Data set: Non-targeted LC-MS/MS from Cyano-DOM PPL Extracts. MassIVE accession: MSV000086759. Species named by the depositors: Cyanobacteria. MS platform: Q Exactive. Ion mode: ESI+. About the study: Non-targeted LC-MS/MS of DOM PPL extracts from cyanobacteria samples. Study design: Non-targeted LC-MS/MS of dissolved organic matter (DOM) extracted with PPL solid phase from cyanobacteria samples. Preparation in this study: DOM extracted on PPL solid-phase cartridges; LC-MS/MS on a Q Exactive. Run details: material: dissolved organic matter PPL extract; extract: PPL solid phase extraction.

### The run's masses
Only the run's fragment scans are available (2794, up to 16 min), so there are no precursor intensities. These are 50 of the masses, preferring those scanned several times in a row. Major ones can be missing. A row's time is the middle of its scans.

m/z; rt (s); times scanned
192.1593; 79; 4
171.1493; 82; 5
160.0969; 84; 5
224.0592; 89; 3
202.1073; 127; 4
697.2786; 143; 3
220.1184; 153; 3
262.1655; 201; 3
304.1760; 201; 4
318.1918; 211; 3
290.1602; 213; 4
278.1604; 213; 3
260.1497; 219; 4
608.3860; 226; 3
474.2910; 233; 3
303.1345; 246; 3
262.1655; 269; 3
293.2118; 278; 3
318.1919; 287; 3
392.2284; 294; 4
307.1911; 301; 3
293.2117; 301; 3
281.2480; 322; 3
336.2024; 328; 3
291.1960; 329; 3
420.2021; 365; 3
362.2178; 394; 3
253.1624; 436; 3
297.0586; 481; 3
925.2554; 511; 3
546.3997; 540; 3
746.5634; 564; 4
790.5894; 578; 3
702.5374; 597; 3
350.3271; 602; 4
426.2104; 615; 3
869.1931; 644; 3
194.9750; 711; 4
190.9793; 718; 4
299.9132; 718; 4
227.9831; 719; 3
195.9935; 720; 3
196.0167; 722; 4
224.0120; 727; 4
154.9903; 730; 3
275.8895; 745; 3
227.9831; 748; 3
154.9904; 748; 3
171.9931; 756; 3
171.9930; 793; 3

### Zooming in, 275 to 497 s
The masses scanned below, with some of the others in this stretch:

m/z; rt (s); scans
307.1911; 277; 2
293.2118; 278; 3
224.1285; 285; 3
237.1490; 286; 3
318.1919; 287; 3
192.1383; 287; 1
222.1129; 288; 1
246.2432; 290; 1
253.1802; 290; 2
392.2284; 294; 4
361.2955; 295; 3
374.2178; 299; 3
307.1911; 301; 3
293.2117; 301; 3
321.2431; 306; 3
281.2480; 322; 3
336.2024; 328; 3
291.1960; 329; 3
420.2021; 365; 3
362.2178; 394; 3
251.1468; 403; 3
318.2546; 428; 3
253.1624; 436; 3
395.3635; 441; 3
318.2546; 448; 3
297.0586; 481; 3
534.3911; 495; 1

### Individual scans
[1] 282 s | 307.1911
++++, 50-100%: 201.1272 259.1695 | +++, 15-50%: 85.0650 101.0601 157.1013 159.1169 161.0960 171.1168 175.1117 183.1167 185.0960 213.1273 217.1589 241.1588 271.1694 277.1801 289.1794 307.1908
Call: Ion formula C18H27O4+; adduct and structure open.
Peak formulas, by exact mass: 307.1908 C18H27O4+ (precursor); 289.1794 C18H25O3+ (loss of H2O); 277.1801 C17H25O3+ (loss of CH2O); 271.1694 C18H23O2+ (loss of 2 H2O); 259.1695 C17H23O2+ (loss of CH4O2); 241.1588 C17H21O+; 217.1589 C15H21O+ (loss of C3H6O3); 213.1273 C15H17O+; 201.1272 C14H17O+; 175.1117 C12H15O+; 171.1168 C13H15+; 161.0960 C11H13O+; 159.1169 C12H15+; 157.1013 C12H13+; 101.0601 C5H9O2+; 85.0650 C5H9O+

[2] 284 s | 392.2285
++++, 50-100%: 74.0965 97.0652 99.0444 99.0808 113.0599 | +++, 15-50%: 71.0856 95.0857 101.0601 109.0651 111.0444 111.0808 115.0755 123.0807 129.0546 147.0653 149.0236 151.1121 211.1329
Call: Ion formula C18H34NO8+; adduct and structure open.
Peak formulas, by exact mass: 211.1329 C12H19O3+; 151.1121 C10H15O+; 149.0236 C8H5O3+; 147.0653 C6H11O4+; 129.0546 C6H9O3+; 123.0807 C8H11O+; 115.0755 C6H11O2+; 113.0599 C6H9O2+; 111.0808 C7H11O+; 111.0444 C6H7O2+; 109.0651 C7H9O+; 101.0601 C5H9O2+; 99.0808 C6H11O+; 99.0444 C5H7O2+; 97.0652 C6H9O+; 95.0857 C7H11+; 71.0856 C5H11+

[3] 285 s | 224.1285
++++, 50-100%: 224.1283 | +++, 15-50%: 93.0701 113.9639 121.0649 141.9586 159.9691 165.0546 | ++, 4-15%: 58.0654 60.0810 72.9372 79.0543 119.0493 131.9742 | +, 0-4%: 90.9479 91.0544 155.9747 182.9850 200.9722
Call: Ion formula C12H18NO3+; adduct and structure open.
Peak formulas, by exact mass: 224.1283 C12H18NO3+ (precursor); 165.0546 C9H9O3+ (loss of C3H9N); 121.0649 C8H9O+; 119.0493 C8H7O+; 93.0701 C7H9+; 91.0544 C7H7+; 79.0543 C6H7+; 60.0810 C3H10N+; 58.0654 C3H8N+

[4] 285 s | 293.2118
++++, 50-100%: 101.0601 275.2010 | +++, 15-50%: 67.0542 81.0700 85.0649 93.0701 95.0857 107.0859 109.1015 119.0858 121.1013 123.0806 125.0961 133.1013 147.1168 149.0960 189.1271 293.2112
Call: Ion formula C18H29O3+; adduct and structure open.
Peak formulas, by exact mass: 293.2112 C18H29O3+ (precursor); 275.2010 C18H27O2+ (loss of H2O); 189.1271 C13H17O+; 149.0960 C10H13O+; 147.1168 C11H15+; 133.1013 C10H13+; 125.0961 C8H13O+; 123.0806 C8H11O+; 121.1013 C9H13+; 119.0858 C9H11+; 109.1015 C8H13+; 107.0859 C8H11+; 101.0601 C5H9O2+; 95.0857 C7H11+; 93.0701 C7H9+; 85.0649 C5H9O+; 81.0700 C6H9+; 67.0542 C5H7+

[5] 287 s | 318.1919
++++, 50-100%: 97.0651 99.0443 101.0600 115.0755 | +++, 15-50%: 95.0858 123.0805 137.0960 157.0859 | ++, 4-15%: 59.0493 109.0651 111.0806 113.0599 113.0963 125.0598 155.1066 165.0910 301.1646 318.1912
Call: Ion formula C15H28NO6+; adduct and structure open.
Peak formulas, by exact mass: 318.1912 C15H28NO6+ (precursor); 301.1646 C15H25O6+ (loss of NH3); 165.0910 C10H13O2+; 157.0859 C8H13O3+; 155.1066 C9H15O2+; 137.0960 C9H13O+; 125.0598 C7H9O2+; 123.0805 C8H11O+; 115.0755 C6H11O2+; 113.0963 C7H13O+; 113.0599 C6H9O2+; 111.0806 C7H11O+; 109.0651 C7H9O+; 101.0600 C5H9O2+; 99.0443 C5H7O2+; 97.0651 C6H9O+; 95.0858 C7H11+; 59.0493 C3H7O+

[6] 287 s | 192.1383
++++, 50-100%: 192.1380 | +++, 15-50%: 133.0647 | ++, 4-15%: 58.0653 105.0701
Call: Ion formula C12H18NO+; adduct and structure open.
Peak formulas, by exact mass: 192.1380 C12H18NO+ (precursor); 133.0647 C9H9O+ (loss of C3H9N); 105.0701 C8H9+ (loss of C4H9NO); 58.0653 C3H8N+

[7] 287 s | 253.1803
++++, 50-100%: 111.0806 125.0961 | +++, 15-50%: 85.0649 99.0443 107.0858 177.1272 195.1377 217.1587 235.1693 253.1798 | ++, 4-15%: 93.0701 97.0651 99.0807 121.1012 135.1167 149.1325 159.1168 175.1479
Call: Ion formula C15H25O3+; adduct and structure open.
Peak formulas, by exact mass: 253.1798 C15H25O3+ (precursor); 235.1693 C15H23O2+ (loss of H2O); 217.1587 C15H21O+ (loss of 2 H2O); 195.1377 C12H19O2+ (loss of C3H6O); 177.1272 C12H17O+ (loss of C3H8O2); 175.1479 C13H19+ (loss of C2H6O3); 159.1168 C12H15+; 149.1325 C11H17+; 135.1167 C10H15+; 125.0961 C8H13O+; 121.1012 C9H13+; 111.0806 C7H11O+; 107.0858 C8H11+; 99.0807 C6H11O+; 99.0443 C5H7O2+; 97.0651 C6H9O+; 93.0701 C7H9+; 85.0649 C5H9O+

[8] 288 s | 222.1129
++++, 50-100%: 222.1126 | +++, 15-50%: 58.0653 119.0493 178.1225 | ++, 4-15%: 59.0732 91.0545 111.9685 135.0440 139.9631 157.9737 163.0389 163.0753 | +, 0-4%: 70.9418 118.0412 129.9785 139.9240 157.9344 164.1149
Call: Ion formula C12H16NO3+; adduct and structure open.
Peak formulas, by exact mass: 222.1126 C12H16NO3+ (precursor); 178.1225 C11H16NO+ (loss of CO2); 163.0753 C10H11O2+ (loss of C2H5NO); 163.0389 C9H7O3+ (loss of C3H9N); 135.0440 C8H7O2+ (loss of C4H9NO); 119.0493 C8H7O+; 91.0545 C7H7+; 58.0653 C3H8N+

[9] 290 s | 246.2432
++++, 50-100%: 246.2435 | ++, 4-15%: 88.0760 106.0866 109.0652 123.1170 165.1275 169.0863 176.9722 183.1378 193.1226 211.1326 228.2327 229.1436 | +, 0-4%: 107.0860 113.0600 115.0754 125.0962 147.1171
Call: Ion formula probably C14H32NO2+.

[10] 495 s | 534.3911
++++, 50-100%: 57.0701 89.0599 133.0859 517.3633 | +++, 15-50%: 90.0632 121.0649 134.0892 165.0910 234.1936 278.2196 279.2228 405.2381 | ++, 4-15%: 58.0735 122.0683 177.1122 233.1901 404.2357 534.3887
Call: Ion formula probably C28H54NO8+. What was isolated is the M+2 isotope of that ion.

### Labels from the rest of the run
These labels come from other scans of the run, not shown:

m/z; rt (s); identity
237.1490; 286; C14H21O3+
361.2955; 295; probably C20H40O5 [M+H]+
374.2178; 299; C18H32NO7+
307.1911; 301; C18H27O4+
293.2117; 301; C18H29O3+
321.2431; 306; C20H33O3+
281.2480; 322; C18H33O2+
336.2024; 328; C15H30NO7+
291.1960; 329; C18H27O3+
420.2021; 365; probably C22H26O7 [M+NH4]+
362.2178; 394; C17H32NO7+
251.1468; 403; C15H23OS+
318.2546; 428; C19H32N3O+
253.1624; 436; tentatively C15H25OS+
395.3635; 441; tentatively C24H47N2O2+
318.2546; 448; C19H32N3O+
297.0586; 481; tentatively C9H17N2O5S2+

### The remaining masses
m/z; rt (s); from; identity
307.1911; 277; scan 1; C18H27O4+
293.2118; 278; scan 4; C18H29O3+
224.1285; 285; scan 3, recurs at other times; C12H18NO3+ (perhaps background, or a peak's tail)
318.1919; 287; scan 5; C15H28NO6+
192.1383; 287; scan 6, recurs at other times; C12H18NO+ (perhaps background, or a peak's tail)
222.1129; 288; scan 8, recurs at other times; C12H16NO3+ (perhaps background, or a peak's tail)
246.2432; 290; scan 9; tentatively C14H32NO2+
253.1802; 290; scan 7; C15H25O3+
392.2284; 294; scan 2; C18H34NO8+
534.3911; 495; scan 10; perhaps an isotope peak of C28H54NO8+